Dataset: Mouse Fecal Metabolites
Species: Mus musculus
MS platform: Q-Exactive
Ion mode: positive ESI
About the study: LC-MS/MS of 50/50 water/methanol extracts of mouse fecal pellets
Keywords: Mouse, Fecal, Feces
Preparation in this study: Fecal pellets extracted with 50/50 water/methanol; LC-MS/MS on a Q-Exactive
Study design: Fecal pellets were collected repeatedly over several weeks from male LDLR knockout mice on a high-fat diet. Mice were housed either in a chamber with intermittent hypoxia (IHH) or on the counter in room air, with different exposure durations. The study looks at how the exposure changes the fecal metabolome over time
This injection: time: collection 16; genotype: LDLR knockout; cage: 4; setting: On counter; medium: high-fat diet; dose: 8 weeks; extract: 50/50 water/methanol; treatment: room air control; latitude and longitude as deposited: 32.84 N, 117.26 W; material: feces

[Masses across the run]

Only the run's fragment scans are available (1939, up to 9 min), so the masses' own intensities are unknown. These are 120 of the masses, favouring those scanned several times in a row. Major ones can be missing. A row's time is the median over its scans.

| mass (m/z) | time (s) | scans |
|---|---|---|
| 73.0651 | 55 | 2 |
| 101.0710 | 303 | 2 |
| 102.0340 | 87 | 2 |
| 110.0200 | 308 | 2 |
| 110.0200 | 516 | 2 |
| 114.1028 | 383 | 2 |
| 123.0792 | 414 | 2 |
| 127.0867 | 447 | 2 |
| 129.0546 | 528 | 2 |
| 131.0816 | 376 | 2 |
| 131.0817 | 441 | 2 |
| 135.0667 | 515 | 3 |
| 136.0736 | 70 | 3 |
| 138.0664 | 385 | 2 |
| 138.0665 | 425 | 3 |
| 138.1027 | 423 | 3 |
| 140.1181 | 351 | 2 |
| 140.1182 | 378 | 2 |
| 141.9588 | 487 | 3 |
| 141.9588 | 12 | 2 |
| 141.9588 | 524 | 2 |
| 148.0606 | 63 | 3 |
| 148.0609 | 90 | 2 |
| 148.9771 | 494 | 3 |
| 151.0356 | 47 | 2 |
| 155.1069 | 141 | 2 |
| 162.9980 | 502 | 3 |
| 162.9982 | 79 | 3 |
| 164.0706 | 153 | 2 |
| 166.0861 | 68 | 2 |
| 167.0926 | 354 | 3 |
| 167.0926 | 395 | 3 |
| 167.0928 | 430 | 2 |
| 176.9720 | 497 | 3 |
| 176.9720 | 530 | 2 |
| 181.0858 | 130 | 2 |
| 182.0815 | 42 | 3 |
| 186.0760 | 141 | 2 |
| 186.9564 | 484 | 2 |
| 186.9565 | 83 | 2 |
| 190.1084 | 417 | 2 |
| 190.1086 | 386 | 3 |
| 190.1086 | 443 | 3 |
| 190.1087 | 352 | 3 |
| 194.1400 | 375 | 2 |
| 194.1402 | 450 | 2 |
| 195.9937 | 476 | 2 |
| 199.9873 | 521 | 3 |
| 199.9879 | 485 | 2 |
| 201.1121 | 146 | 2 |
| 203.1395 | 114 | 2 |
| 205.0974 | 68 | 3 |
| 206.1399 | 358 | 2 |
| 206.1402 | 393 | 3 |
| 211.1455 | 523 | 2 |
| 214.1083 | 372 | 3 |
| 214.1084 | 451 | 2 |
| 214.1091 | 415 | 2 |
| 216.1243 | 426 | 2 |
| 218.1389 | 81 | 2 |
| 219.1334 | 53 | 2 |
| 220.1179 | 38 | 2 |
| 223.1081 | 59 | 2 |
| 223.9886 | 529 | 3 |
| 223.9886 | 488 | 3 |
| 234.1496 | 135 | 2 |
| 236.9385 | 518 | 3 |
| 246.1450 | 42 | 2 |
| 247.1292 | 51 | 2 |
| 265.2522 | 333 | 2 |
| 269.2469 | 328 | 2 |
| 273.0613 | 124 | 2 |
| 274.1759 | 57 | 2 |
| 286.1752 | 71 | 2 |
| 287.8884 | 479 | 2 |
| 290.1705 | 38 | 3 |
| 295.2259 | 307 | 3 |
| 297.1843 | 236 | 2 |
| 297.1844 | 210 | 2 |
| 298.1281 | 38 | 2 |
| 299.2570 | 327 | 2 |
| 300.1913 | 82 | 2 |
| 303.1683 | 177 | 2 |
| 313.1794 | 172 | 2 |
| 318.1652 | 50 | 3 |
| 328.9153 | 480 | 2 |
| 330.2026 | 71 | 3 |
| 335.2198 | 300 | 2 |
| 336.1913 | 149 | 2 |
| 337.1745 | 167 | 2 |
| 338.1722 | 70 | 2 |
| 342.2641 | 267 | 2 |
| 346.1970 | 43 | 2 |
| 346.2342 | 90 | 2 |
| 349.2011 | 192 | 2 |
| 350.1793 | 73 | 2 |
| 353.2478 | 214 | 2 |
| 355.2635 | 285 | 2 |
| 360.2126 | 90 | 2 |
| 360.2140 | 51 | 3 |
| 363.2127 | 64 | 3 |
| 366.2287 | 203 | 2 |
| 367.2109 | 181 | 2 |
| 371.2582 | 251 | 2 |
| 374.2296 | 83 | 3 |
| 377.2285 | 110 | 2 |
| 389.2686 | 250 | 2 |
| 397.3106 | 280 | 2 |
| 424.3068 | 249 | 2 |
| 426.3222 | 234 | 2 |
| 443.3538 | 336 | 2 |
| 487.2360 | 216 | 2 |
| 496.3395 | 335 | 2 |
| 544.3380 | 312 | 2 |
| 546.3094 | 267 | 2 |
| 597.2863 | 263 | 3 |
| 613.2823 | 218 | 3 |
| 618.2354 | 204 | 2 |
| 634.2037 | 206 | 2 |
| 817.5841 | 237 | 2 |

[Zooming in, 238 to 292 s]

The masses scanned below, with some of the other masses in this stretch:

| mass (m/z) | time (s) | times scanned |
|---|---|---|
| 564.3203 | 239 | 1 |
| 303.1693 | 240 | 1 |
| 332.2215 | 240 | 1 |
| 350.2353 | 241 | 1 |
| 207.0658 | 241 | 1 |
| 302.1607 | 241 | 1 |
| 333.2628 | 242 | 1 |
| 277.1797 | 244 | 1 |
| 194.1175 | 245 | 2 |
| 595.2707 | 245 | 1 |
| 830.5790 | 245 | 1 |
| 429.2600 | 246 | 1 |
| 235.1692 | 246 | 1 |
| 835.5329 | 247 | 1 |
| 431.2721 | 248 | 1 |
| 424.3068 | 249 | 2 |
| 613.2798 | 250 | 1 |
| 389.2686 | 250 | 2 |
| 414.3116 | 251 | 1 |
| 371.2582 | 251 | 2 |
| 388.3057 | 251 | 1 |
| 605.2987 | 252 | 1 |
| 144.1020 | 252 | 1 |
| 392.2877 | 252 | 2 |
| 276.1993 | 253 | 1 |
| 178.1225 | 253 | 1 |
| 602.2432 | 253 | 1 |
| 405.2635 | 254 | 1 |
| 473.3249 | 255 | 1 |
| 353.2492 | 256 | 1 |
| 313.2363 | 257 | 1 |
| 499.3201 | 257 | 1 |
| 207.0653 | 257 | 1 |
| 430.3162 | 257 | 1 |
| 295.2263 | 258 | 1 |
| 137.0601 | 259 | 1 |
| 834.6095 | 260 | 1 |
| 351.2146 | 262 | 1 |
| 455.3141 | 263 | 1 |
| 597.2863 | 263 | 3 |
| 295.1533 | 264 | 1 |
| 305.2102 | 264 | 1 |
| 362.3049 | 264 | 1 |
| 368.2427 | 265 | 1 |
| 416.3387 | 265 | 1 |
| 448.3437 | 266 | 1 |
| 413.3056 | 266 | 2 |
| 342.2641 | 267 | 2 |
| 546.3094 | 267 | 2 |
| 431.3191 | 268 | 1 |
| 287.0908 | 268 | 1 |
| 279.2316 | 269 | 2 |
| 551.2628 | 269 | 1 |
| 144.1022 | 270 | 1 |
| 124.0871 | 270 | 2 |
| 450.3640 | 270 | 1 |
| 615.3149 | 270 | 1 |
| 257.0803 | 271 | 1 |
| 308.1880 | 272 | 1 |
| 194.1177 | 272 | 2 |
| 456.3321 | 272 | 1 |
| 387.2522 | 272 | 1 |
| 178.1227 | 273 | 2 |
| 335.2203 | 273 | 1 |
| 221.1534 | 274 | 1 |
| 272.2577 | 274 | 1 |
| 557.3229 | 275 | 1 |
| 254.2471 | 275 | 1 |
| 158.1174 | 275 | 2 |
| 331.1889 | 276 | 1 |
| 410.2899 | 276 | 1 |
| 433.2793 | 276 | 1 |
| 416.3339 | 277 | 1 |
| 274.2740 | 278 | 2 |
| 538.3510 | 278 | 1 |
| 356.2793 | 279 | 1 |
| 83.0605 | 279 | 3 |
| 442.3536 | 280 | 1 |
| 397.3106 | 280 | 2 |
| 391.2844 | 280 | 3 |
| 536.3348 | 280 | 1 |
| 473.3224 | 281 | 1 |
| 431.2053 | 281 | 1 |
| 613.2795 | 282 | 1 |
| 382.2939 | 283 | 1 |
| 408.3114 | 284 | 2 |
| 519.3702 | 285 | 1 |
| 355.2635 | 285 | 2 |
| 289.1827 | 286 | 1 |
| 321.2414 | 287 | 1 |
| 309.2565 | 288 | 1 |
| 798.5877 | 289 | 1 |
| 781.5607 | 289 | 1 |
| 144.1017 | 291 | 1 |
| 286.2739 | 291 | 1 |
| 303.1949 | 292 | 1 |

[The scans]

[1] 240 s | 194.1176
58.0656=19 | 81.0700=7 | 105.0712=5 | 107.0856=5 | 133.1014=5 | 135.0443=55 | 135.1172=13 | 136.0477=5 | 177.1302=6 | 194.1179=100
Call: Ion formula C11H16NO2+; adduct and structure open. Confidence 1.00.
Peak assignments: 58.0656 C3H8N+; 81.0700 C6H9+; 107.0856 C8H11+; 133.1014 C10H13+; 135.0443 C8H7O2+; 135.1172 C10H15+; 194.1179 precursor

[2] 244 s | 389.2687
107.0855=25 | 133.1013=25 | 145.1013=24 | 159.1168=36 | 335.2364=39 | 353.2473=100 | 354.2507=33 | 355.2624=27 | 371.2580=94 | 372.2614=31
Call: Ion formula C24H37O4+; adduct and structure open. Confidence 1.00. Class: Steroids and steroid derivatives.
Peak assignments: 107.0855 C8H11+; 133.1013 C10H13+; 145.1013 C11H13+; 159.1168 C12H15+; 335.2364 C24H31O+; 353.2473 C24H33O2+; 371.2580 C24H35O3+

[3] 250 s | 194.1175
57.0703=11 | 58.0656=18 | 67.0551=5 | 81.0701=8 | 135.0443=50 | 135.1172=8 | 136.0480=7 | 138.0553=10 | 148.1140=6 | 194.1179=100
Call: Ion formula C11H16NO2+; adduct and structure open. Confidence 0.99.
Peak assignments: 57.0703 C4H9+; 58.0656 C3H8N+; 67.0551 C5H7+; 81.0701 C6H9+; 135.0443 C8H7O2+; 135.1172 C10H15+; 138.0553 C7H8NO2+; 194.1179 precursor

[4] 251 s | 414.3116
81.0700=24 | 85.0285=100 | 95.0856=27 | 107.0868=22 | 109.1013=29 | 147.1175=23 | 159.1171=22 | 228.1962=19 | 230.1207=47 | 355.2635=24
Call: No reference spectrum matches. No formula scored well. By mass alone: 159.1171 C12H15+, 147.1175 C11H15+, 109.1013 C8H13+, 95.0856 C7H11+, 85.0285 C4H5O2+, 81.0700 C6H9+.

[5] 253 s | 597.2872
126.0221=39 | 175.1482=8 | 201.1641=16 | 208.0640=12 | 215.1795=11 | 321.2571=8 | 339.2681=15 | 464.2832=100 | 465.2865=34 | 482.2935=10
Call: Taurochenodeoxycholic acid 3-sulfate, CC(CCC(=O)NCCS(=O)(=O)O)C1CCC2C3C(O)CC4CC(OS(=O)(=O)O)CCC4(C)C3CCC12C or a close isomer (C26H45NO9S2, [M+NH4]+). Confidence 0.91. Class: Steroids and steroid derivatives.
Chance of each structure for C26H45NO9S2 [M+NH4]+: Taurochenodeoxycholic acid 3-sulfate, CC(CCC(=O)NCCS(=O)(=O)O)C1CCC2C3C(O)CC4CC(OS(=O)(=O)O)CCC4(C)C3CCC12C: 0.38; Taurochenodeoxycholic acid 7-sulfate, CC(CCC(=O)NCCS(=O)(=O)O)C1CCC2C3C(OS(=O)(=O)O)CC4CC(O)CCC4(C)C3CCC12C: 0.12; taurodeoxycholic acid 3-sulfate, CC(CCC(=O)NCCS(=O)(=O)O)C1CCC2C3CCC4CC(OS(=O)(=O)O)CCC4(C)C3CC(O)C12C: 0.09; none of these: 0.41
Peak assignments: 126.0221 C2H8NO3S+; 175.1482 C13H19+; 201.1641 C15H21+; 208.0640 C7H14NO4S+; 215.1795 C16H23+; 339.2681 C24H35O+

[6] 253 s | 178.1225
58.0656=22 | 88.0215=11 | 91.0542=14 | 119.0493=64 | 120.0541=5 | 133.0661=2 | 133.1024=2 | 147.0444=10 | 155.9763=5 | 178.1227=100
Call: Ion formula C11H16NO+; adduct and structure open. Confidence 1.00.
Chance of each structure for C11H16NO [M]+: (3-formylphenyl)methyl-trimethylazanium, C[N+](C)(C)Cc1cccc(C=O)c1: 0.28; (2-formylphenyl)methyl-trimethylazanium, C[N+](C)(C)Cc1ccccc1C=O: 0.27; trimethyl(phenacyl)azanium, C[N+](C)(C)CC(=O)c1ccccc1: 0.16; (4-formylphenyl)methyl-trimethylazanium, C[N+](C)(C)Cc1ccc(C=O)cc1: 0.04; none of these: 0.25
Peak assignments: 58.0656 C3H8N+; 91.0542 C7H7+; 119.0493 C8H7O+; 178.1227 precursor

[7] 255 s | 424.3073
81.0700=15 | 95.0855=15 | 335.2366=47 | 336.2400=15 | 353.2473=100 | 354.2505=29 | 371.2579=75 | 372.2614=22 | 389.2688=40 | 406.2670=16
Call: Likely CC(CCC(=O)O)C1CCC2C3C(=O)C(O)C4CC(O)CCC4(C)C3CCC12C or a close isomer (C24H38O5, [M+NH4]+). Confidence 0.74. Class: Steroids and steroid derivatives.
Chance of each structure for C24H38O5 [M+NH4]+: CC(CCC(=O)O)C1CCC2C3C(=O)C(O)C4CC(O)CCC4(C)C3CCC12C: 0.14; none of these: 0.86
Peak assignments: 81.0700 C6H9+; 95.0855 C7H11+; 335.2366 C24H31O+; 353.2473 C24H33O2+; 371.2579 C24H35O3+; 389.2688 C24H37O4+

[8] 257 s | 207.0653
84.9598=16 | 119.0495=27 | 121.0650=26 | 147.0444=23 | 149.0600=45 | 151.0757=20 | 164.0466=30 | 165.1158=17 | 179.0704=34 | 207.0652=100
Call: Ion formula C11H11O4+; adduct and structure open. Confidence 1.00.
Chance of each structure: 4-(hydroxymethyl)-5,7-dimethoxy-3H-2-benzofuran-1-one, COc1cc(OC)c2c(c1CO)COC2=O as [M+H-H2O]+: 0.07; 5,7-dimethoxy-1-benzofuran-2-carbaldehyde, COc1cc(OC)c2oc(C=O)cc2c1 as [M+H]+: 0.04; none of these: 0.89
Peak assignments: 119.0495 C8H7O+; 121.0650 C8H9O+; 147.0444 C9H7O2+; 149.0600 C9H9O2+; 151.0757 C9H11O2+; 164.0466 C9H8O3+•; 179.0704 C10H11O3+; 207.0652 precursor

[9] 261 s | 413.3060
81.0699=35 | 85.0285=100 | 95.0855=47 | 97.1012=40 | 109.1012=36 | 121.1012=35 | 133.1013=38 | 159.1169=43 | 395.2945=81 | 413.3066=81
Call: Level 3: related to the [M+H-H2O]+ ion of 9-acetyl-17-hydroxy-10,14-dimethyl-20-oxahexacyclo[11.9.0.0<2,10>.0<4,9>.0<14, 19>.0<19,21>]docosane, CC(=O)C12CCCCC1CC1C3CC4OC45CC(O)CCC5(C)C3CCC12C, with +C2H4O (+44.0262 Da). That gives C27H41O3+. The formula is firmer than the structure.
Peak assignments: 81.0699 C6H9+; 95.0855 C7H11+; 109.1012 C8H13+; 121.1012 C9H13+; 133.1013 C10H13+; 159.1169 C12H15+; 395.2945 C27H39O2+; 413.3066 precursor

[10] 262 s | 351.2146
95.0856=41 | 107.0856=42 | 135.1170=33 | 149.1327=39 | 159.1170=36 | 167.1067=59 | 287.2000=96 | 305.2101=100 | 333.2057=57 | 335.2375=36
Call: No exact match. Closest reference: a known compound, CC1(C(=O)O)CCCC2(C)C1CCC13CC(CCC21)C1(CO)OC31 ([M+H-H2O]+ 317.2111), shifted by +34.0055 (+H2O2). Ion formula C20H31O5+. The scaffold is a hypothesis.
Peak assignments: 95.0856 C7H11+; 107.0856 C8H11+; 135.1170 C10H15+; 159.1170 C12H15+; 167.1067 C10H15O2+; 287.2000 C19H27O2+; 305.2101 C19H29O3+; 333.2057 C20H29O4+

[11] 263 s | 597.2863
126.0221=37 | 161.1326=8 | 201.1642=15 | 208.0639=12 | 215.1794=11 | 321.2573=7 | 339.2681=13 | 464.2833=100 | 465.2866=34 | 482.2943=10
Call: Taurochenodeoxycholic acid 3-sulfate, CC(CCC(=O)NCCS(=O)(=O)O)C1CCC2C3C(O)CC4CC(OS(=O)(=O)O)CCC4(C)C3CCC12C or a close isomer (C26H45NO9S2, [M+NH4]+). Confidence 0.91. Class: Steroids and steroid derivatives.
Chance of each structure for C26H45NO9S2 [M+NH4]+: Taurochenodeoxycholic acid 3-sulfate, CC(CCC(=O)NCCS(=O)(=O)O)C1CCC2C3C(O)CC4CC(OS(=O)(=O)O)CCC4(C)C3CCC12C: 0.38; Taurochenodeoxycholic acid 7-sulfate, CC(CCC(=O)NCCS(=O)(=O)O)C1CCC2C3C(OS(=O)(=O)O)CC4CC(O)CCC4(C)C3CCC12C: 0.12; taurodeoxycholic acid 3-sulfate, CC(CCC(=O)NCCS(=O)(=O)O)C1CCC2C3CCC4CC(OS(=O)(=O)O)CCC4(C)C3CC(O)C12C: 0.09; none of these: 0.41
Peak assignments: 126.0221 C2H8NO3S+; 161.1326 C12H17+; 201.1642 C15H21+; 208.0639 C7H14NO4S+; 215.1794 C16H23+; 339.2681 C24H35O+; 482.2943 C23H48NO5S2+

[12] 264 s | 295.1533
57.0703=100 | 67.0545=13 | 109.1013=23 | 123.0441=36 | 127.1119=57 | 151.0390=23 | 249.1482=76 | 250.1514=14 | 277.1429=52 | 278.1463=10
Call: C16H23O5+; most likely C16H22O5 as [M+H]+. No structure assigned. Confidence 0.99. Class: Organooxygen compounds.
Peak assignments: 57.0703 C4H9+; 67.0545 C5H7+; 109.1013 C8H13+; 123.0441 C7H7O2+; 127.1119 C8H15O+; 151.0390 C8H7O3+; 249.1482 C15H21O3+; 277.1429 C16H21O4+

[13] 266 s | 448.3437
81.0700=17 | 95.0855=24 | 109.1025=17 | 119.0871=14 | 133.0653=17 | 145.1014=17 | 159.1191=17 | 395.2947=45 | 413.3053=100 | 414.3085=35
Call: [M+NH4]+ of C27H42O4; a weak lead is CC(CCCC(C)C1CCC2C3C(O)CC4=CC(=O)CCC4(C)C3CCC12C)C(=O)O or something close to it. Confidence 0.58. Class: Steroids and steroid derivatives.
Chance of each structure for C27H42O4 [M+NH4]+: CC(CCCC(C)C1CCC2C3C(O)CC4=CC(=O)CCC4(C)C3CCC12C)C(=O)O: 0.28; none of these: 0.72
Peak assignments: 81.0700 C6H9+; 95.0855 C7H11+; 133.0653 C9H9O+; 145.1014 C11H13+; 395.2947 C27H39O2+; 413.3053 C27H41O3+

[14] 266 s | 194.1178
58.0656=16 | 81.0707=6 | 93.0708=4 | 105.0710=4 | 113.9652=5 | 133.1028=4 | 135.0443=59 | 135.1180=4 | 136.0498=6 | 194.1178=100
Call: Ion formula C11H16NO2+; adduct and structure open. Confidence 1.00.
Peak assignments: 58.0656 C3H8N+; 81.0707 C6H9+; 93.0708 C7H9+; 105.0710 C8H9+; 135.0443 C8H7O2+; 135.1180 C10H15+; 194.1178 precursor

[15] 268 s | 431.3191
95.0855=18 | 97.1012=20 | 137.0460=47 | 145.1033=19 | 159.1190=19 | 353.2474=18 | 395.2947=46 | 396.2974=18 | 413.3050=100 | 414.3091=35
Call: Elutes with scan 13, and the two masses fit one molecule, C27H42O4, as [M+NH4]+ there and [M+H]+ here. That would make the ion C27H43O4+.
Peak assignments: 95.0855 C7H11+; 97.1012 C7H13+; 353.2474 C24H33O2+; 395.2947 C27H39O2+; 413.3050 C27H41O3+

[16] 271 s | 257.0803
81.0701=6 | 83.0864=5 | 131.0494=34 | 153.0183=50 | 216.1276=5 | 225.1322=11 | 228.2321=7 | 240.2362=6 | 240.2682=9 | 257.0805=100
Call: [M+H]+ of C15H12O4; a weak lead is Pinocembrin, O=C1CC(c2ccccc2)Oc2cc(O)cc(O)c21 or something close to it. Confidence 0.58.
Chance of each structure for C15H12O4 [M+H]+: Pinocembrin, O=C1CC(c2ccccc2)Oc2cc(O)cc(O)c21: 0.32; Pinocembrin chalcone, O=C(C=Cc1ccccc1)c1c(O)cc(O)cc1O: 0.12; none of these: 0.56
Peak assignments: 131.0494 C9H7O+; 153.0183 C7H5O4+; 257.0805 precursor

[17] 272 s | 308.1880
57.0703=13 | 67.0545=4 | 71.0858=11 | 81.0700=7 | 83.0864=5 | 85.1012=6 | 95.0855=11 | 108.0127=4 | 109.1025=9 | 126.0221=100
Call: C14H30NO4S+; most likely C14H29NO4S as [M+H]+. No structure assigned. Confidence 0.99. Class: Fatty Acyls.
Chance of each structure for C14H29NO4S [M+H]+: Tau-C12:0, CCCCCCCCCCCC(=O)NCCS(=O)(=O)O: 0.20; none of these: 0.80
Peak assignments: 57.0703 C4H9+; 67.0545 C5H7+; 71.0858 C5H11+; 81.0700 C6H9+; 83.0864 C6H11+; 85.1012 C6H13+; 95.0855 C7H11+; 126.0221 C2H8NO3S+

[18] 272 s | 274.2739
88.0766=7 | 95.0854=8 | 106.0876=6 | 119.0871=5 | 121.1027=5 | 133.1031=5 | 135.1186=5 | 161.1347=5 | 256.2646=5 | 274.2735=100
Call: Ion formula C16H36NO2+; adduct and structure open. A better scan would help confirm this.

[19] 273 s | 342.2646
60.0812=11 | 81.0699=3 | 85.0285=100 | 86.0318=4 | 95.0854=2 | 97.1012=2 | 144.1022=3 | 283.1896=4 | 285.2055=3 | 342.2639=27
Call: [M+H]+ of CAR 12:1, C19H35NO4 (rule-based lipid annotation).
Peak assignments: 60.0812 C3H10N+; 85.0285 C4H5O2+; 283.1896 C16H27O4+; 342.2639 precursor

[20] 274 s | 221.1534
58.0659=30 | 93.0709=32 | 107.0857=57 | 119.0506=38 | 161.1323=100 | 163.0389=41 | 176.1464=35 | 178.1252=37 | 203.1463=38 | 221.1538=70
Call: Ion formula C14H21O2+; adduct and structure open. A better scan would help confirm this.

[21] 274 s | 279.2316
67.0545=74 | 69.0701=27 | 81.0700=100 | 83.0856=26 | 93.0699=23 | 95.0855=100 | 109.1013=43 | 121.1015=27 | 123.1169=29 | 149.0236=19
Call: Ion formula C18H31O2+; adduct and structure open. Confidence 1.00. Class: Fatty Acyls.
Peak assignments: 67.0545 C5H7+; 69.0701 C5H9+; 81.0700 C6H9+; 83.0856 C6H11+; 93.0699 C7H9+; 95.0855 C7H11+; 109.1013 C8H13+; 121.1015 C9H13+; 123.1169 C9H15+

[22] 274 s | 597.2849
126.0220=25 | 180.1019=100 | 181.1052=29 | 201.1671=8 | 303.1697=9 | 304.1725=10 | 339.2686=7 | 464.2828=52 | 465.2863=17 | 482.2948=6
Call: Likely Taurochenodeoxycholic acid 3-sulfate, CC(CCC(=O)NCCS(=O)(=O)O)C1CCC2C3C(O)CC4CC(OS(=O)(=O)O)CCC4(C)C3CCC12C or a close isomer (C26H45NO9S2, [M+NH4]+). Confidence 0.79. Class: Steroids and steroid derivatives.
Chance of each structure for C26H45NO9S2 [M+NH4]+: Taurochenodeoxycholic acid 3-sulfate, CC(CCC(=O)NCCS(=O)(=O)O)C1CCC2C3C(O)CC4CC(OS(=O)(=O)O)CCC4(C)C3CCC12C: 0.44; Taurochenodeoxycholic acid 7-sulfate, CC(CCC(=O)NCCS(=O)(=O)O)C1CCC2C3C(OS(=O)(=O)O)CC4CC(O)CCC4(C)C3CCC12C: 0.08; taurodeoxycholic acid 3-sulfate, CC(CCC(=O)NCCS(=O)(=O)O)C1CCC2C3CCC4CC(OS(=O)(=O)O)CCC4(C)C3CC(O)C12C: 0.07; none of these: 0.41
Peak assignments: 126.0220 C2H8NO3S+; 180.1019 C10H14NO2+; 201.1671 C12H25S+; 303.1697 C17H23N2O3+; 304.1725 C18H26NOS+; 339.2686 C24H35O+; 464.2828 C22H42NO9+; 482.2948 C23H48NO5S2+

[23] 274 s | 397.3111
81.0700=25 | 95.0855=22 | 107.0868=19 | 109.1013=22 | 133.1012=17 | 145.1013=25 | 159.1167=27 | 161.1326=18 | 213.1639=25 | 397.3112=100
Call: Ion formula C27H41O2+; adduct and structure open. Confidence 1.00. Class: Steroids and steroid derivatives.
Peak assignments: 81.0700 C6H9+; 95.0855 C7H11+; 109.1013 C8H13+; 133.1012 C10H13+; 145.1013 C11H13+; 159.1167 C12H15+; 161.1326 C12H17+; 213.1639 C16H21+; 397.3112 precursor

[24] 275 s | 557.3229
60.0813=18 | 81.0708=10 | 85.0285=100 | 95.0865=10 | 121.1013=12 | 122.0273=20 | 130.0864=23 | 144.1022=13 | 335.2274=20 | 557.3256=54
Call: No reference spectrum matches. No formula scored well. By mass alone: 121.1013 C9H13+, 95.0865 C7H11+, 85.0285 C4H5O2+, 81.0708 C6H9+, 60.0813 C3H10N+. Possible markers: 85.0285 (the acylcarnitine marker).

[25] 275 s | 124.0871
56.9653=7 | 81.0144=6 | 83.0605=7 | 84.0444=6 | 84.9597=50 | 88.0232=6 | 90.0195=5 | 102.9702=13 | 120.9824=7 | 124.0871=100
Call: Best ion formula, uncertain: C6H10N3+. This spectrum alone may not be enough to confirm it.

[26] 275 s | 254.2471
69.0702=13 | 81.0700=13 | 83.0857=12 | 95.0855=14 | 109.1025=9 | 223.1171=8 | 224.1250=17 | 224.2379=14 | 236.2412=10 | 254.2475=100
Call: Ion formula C16H32NO+; adduct and structure open. Confidence 1.00.
Peak assignments: 69.0702 C5H9+; 81.0700 C6H9+; 83.0857 C6H11+; 95.0855 C7H11+; 224.2379 C15H30N+; 254.2475 precursor

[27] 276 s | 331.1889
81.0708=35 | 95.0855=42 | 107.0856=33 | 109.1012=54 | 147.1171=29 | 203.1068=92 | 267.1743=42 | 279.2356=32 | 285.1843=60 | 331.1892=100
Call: Ion formula C20H27O4+; adduct and structure open. Confidence 0.96.
Peak assignments: 81.0708 C6H9+; 95.0855 C7H11+; 107.0856 C8H11+; 109.1012 C8H13+; 147.1171 C11H15+; 203.1068 C13H15O2+; 267.1743 C19H23O+; 285.1843 C19H25O2+; 331.1892 precursor

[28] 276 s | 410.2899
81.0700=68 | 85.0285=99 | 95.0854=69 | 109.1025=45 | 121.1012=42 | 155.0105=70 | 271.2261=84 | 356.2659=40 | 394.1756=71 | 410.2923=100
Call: Lipid: CAR 16:3;O (C23H39NO5, [M+H]+).
Peak assignments: 81.0700 C6H9+; 85.0285 C4H5O2+; 95.0854 C7H11+; 121.1012 C9H13+; 271.2261 C16H31O3+; 410.2923 precursor

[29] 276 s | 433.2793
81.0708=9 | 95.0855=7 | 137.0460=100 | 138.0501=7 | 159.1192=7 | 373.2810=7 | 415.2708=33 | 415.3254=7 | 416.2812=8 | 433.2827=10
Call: C23H37N4O4+; most likely C23H36N4O4 as [M+H]+. No structure assigned. Confidence 0.77.
Peak assignments: 81.0708 C6H9+; 95.0855 C7H11+; 137.0460 C5H5N4O+; 415.2708 C23H35N4O3+; 433.2827 precursor

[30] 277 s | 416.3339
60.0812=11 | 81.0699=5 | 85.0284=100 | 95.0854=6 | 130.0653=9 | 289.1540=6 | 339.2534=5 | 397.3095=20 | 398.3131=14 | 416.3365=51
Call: Best ion formula, uncertain: C23H46NO5+. A better scan would help confirm this. Confidence 0.70.
Peak assignments: 60.0812 C3H10N+; 81.0699 C6H9+; 85.0284 C4H5O2+; 95.0854 C7H11+; 130.0653 C9H8N+; 339.2534 C20H35O4+; 416.3365 precursor

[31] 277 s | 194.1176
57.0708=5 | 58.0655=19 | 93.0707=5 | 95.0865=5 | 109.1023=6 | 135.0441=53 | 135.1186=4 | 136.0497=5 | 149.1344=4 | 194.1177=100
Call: Ion formula C11H16NO2+; adduct and structure open. Confidence 1.00.
Peak assignments: 57.0708 C4H9+; 58.0655 C3H8N+; 93.0707 C7H9+; 95.0865 C7H11+; 109.1023 C8H13+; 135.0441 C8H7O2+; 194.1177 precursor

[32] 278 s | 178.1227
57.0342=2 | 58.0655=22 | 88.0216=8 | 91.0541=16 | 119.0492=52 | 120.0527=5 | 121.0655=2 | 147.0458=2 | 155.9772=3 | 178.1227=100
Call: Ion formula C11H16NO+; adduct and structure open. Confidence 1.00.
Chance of each structure for C11H16NO [M]+: (3-formylphenyl)methyl-trimethylazanium, C[N+](C)(C)Cc1cccc(C=O)c1: 0.28; (2-formylphenyl)methyl-trimethylazanium, C[N+](C)(C)Cc1ccccc1C=O: 0.27; trimethyl(phenacyl)azanium, C[N+](C)(C)CC(=O)c1ccccc1: 0.16; (4-formylphenyl)methyl-trimethylazanium, C[N+](C)(C)Cc1ccc(C=O)cc1: 0.04; none of these: 0.25
Peak assignments: 58.0655 C3H8N+; 91.0541 C7H7+; 119.0492 C8H7O+; 178.1227 precursor

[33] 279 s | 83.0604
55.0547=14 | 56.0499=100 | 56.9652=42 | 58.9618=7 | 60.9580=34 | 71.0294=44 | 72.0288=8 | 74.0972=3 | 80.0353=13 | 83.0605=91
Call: Ion formula C4H7N2+; adduct and structure open. A better scan would help confirm this.

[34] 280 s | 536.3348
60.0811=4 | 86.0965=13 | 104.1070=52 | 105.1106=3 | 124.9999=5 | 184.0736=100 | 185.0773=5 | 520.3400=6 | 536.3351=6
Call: A weak lead: LPC 18:2;O, C26H50NO8P, [M+H]+. Confidence 0.94.
Peak assignments: 60.0811 C3H10N+; 86.0965 C5H12N+; 104.1070 C5H14NO+; 124.9999 C2H6O4P+; 184.0736 C5H15NO4P+; 536.3351 precursor

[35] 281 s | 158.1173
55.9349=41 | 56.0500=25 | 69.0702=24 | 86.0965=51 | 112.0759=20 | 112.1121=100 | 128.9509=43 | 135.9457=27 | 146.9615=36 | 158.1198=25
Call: C8H16NO2+; most likely C8H15NO2 as [M+H]+. No structure assigned. Confidence 0.86.
Peak assignments: 56.0500 C3H6N+; 69.0702 C5H9+; 86.0965 C5H12N+; 112.0759 C6H10NO+; 112.1121 C7H14N+

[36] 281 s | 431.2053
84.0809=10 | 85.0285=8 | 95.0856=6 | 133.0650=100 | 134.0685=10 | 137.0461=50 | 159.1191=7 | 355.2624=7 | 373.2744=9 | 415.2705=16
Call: Best ion formula, uncertain: C24H31O7+. A better scan would help confirm this. Confidence 0.77.
Peak assignments: 85.0285 C4H5O2+; 95.0856 C7H11+; 133.0650 C9H9O+

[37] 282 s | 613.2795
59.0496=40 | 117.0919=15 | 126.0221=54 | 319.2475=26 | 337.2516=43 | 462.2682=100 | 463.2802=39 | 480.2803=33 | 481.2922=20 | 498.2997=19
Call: C26H49N2O10S2+; most likely C26H45NO10S2 as [M+NH4]+. No structure assigned. Confidence 0.81. Class: Steroids and steroid derivatives. A better scan would help confirm this.
Chance of each structure for C26H45NO10S2 [M+NH4]+: 3-Sulfocholyltaurine, CC(CCC(=O)NCCS(=O)(=O)O)C1CCC2C3C(O)CC4CC(OS(=O)(=O)O)CCC4(C)C3CC(O)C12C: 0.08; CC(CCC(=O)NCCS(=O)(=O)O)C1CCC2C3C(OS(=O)(=O)O)CC4CC(O)CCC4(C)C3CC(O)C12C: 0.03; none of these: 0.89
Peak assignments: 59.0496 C3H7O+; 117.0919 C6H13O2+; 126.0221 C2H8NO3S+; 463.2802 C25H39N2O6+

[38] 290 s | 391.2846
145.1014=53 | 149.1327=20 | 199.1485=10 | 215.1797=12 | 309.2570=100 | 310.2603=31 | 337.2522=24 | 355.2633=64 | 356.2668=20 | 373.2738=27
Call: [M+H]+ of 12-Ketolithocholic acid (C24H38O4); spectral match. CC(CCC(=O)O)C1CCC2C3CCC4CC(O)CCC4(C)C3CC(=O)C12C Stereochemistry is not determined. (Steroids and steroid derivatives).
Peak assignments: 145.1014 C11H13+; 149.1327 C11H17+; 199.1485 C15H19+; 215.1797 C16H23+; 309.2570 C23H33+; 337.2522 C24H33O+; 355.2633 C24H35O2+; 373.2738 C24H37O3+

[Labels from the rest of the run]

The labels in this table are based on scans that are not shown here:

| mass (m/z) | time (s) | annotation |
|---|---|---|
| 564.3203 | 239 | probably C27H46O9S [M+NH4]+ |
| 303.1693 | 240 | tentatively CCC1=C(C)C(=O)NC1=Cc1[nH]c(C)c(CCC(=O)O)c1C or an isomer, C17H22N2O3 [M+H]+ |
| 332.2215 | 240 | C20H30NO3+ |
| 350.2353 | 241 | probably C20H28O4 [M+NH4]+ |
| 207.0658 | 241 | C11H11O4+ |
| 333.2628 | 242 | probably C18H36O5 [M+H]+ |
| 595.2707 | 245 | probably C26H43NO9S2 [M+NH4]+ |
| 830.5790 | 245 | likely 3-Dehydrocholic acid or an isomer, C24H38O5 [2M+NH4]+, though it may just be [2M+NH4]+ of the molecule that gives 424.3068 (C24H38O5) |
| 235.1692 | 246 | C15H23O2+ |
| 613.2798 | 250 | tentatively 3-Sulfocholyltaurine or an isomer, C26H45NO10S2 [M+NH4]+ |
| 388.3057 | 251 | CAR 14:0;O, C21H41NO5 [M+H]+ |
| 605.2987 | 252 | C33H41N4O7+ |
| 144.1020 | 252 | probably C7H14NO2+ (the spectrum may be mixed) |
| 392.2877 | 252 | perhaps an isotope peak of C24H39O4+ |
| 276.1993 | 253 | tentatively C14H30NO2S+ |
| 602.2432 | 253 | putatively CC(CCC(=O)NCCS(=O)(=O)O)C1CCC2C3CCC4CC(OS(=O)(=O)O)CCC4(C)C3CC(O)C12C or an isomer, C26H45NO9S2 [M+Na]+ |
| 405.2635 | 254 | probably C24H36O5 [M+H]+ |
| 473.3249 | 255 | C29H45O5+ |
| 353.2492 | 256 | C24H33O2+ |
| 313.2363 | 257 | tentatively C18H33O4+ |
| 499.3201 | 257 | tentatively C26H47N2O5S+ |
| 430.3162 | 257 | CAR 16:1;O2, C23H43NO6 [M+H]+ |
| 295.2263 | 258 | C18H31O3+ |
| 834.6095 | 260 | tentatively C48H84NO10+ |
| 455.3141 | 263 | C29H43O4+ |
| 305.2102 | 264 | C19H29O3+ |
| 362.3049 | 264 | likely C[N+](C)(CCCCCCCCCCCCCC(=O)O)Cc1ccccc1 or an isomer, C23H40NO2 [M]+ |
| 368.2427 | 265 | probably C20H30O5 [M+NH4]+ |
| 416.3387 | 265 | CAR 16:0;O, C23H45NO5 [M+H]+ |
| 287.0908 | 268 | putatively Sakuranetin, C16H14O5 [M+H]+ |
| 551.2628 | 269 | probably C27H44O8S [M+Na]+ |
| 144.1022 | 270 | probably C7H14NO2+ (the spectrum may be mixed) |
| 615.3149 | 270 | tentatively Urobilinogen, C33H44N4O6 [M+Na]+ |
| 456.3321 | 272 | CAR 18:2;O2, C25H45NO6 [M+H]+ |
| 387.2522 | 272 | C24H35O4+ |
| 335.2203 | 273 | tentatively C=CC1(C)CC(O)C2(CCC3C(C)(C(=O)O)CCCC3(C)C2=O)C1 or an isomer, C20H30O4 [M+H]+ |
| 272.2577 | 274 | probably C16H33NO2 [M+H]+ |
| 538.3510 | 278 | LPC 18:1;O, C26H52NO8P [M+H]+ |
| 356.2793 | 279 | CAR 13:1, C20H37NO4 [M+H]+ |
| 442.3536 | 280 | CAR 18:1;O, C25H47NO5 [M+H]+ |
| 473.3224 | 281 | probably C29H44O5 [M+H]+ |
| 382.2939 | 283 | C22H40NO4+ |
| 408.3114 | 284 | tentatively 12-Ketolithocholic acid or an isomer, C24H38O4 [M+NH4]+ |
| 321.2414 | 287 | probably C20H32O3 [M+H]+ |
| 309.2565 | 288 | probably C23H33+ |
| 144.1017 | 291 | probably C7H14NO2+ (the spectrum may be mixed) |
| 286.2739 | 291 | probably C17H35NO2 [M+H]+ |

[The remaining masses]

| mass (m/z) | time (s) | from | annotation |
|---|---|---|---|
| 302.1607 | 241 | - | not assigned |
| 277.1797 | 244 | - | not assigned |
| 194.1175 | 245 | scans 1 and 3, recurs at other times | C11H16NO2+ (perhaps background, or a peak's tail) |
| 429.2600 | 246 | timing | probably [M+Na]+ of the molecule that gives 424.3068 (C24H38O5) |
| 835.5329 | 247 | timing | probably [2M+Na]+ of the molecule that gives 424.3068 (C24H38O5) |
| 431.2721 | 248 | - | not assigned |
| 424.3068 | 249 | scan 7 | likely CC(CCC(=O)O)C1CCC2C3C(=O)C(O)C4CC(O)CCC4(C)C3CCC12C or an isomer, C24H38O5 [M+NH4]+ |
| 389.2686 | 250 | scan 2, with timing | probably [M+H-H2O]+ of the molecule that gives 424.3068 (C24H38O5) |
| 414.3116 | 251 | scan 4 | not assigned |
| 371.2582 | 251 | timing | probably [M+H-2H2O]+ of the molecule that gives 424.3068 (C24H38O5) |
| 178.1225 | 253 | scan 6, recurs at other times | C11H16NO+ (perhaps background, or a peak's tail) |
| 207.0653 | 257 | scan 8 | C11H11O4+ |
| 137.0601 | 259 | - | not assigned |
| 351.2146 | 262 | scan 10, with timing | probably [M+H]+ of the molecule that gives 368.2427 (C20H30O5) |
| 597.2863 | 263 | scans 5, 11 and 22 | Taurochenodeoxycholic acid 3-sulfate or an isomer, C26H45NO9S2 [M+NH4]+ |
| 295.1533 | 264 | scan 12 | probably C16H22O5 [M+H]+ |
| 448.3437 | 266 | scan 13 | tentatively CC(CCCC(C)C1CCC2C3C(O)CC4=CC(=O)CCC4(C)C3CCC12C)C(=O)O or an isomer, C27H42O4 [M+NH4]+ |
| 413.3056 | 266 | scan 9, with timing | probably [M+H-H2O]+ of the molecule that gives 448.3437 (C27H42O4) |
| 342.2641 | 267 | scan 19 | CAR 12:1, C19H35NO4 [M+H]+ |
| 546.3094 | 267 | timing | probably [M+NH4]+ of the molecule that gives 551.2628 (C27H44O8S) |
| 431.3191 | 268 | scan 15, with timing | probably [M+H]+ of the molecule that gives 448.3437 (C27H42O4) |
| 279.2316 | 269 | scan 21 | C18H31O2+ |
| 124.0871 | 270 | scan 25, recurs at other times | tentatively C6H10N3+ (perhaps background, or a peak's tail) |
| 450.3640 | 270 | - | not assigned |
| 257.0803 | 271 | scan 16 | tentatively Pinocembrin or an isomer, C15H12O4 [M+H]+ |
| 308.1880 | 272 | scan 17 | probably C14H29NO4S [M+H]+ |
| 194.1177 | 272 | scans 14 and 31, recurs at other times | C11H16NO2+ (perhaps background, or a peak's tail) |
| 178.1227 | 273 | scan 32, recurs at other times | C11H16NO+ (perhaps background, or a peak's tail) |
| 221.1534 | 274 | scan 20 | probably C14H21O2+ |
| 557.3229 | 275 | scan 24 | not assigned |
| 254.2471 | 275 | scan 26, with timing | probably [M+H-H2O]+ of the molecule that gives 272.2577 (C16H33NO2) |
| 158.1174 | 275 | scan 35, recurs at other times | probably C8H15NO2 [M+H]+ (perhaps background, or a peak's tail) |
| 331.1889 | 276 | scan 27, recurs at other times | C20H27O4+ (perhaps background, or a peak's tail) |
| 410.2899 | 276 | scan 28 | CAR 16:3;O, C23H39NO5 [M+H]+ |
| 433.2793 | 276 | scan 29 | probably C23H36N4O4 [M+H]+ |
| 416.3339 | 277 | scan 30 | tentatively C23H46NO5+ |
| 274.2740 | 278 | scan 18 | probably C16H36NO2+ |
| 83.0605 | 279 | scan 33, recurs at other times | probably C4H7N2+ (perhaps background, or a peak's tail) |
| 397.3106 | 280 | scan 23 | C27H41O2+ |
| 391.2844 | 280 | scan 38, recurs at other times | putatively 12-Ketolithocholic acid, C24H38O4 [M+H]+ (perhaps background, or a peak's tail) |
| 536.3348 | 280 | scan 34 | tentatively LPC 18:2;O, C26H50NO8P [M+H]+ |
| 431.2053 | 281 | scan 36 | tentatively C24H31O7+ |
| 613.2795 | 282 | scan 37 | probably C26H45NO10S2 [M+NH4]+ |
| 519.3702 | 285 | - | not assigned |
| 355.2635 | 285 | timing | probably [M+H-2H2O]+ of the molecule that gives 408.3114 (tentatively 12-Ketolithocholic acid or an isomer) |
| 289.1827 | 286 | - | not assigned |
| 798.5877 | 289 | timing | probably [2M+NH4]+ of the molecule that gives 408.3114 (tentatively 12-Ketolithocholic acid or an isomer) |
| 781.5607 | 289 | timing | probably [2M+H]+ of the molecule that gives 408.3114 (tentatively 12-Ketolithocholic acid or an isomer) |
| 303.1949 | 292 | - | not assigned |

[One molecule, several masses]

- At 249 s, 5 masses probably come from one molecule, likely CC(CCC(=O)O)C1CCC2C3C(=O)C(O)C4CC(O)CCC4(C)C3CCC12C or an isomer (C24H38O5): 424.3068 [M+NH4]+, 429.2600 [M+Na]+, 389.2686 [M+H-H2O]+, 371.2582 [M+H-2H2O]+ and 835.5329 [2M+Na]+.
- At 265 s, 2 masses probably come from one molecule, C20H30O5: 368.2427 [M+NH4]+ and 351.2146 [M+H]+.
- At 266 s, 3 masses probably come from one molecule, tentatively CC(CCCC(C)C1CCC2C3C(O)CC4=CC(=O)CCC4(C)C3CCC12C)C(=O)O or an isomer (C27H42O4): 448.3437 [M+NH4]+, 431.3191 [M+H]+ and 413.3056 [M+H-H2O]+.
- At 269 s, 2 masses probably come from one molecule, C27H44O8S: 551.2628 [M+Na]+ and 546.3094 [M+NH4]+.
- At 274 s, 2 masses probably come from one molecule, C16H33NO2: 272.2577 [M+H]+ and 254.2471 [M+H-H2O]+.
- At 284 s, 4 masses probably come from one molecule, tentatively 12-Ketolithocholic acid or an isomer (C24H38O4): 408.3114 [M+NH4]+, 355.2635 [M+H-2H2O]+, 781.5607 [2M+H]+ and 798.5877 [2M+NH4]+.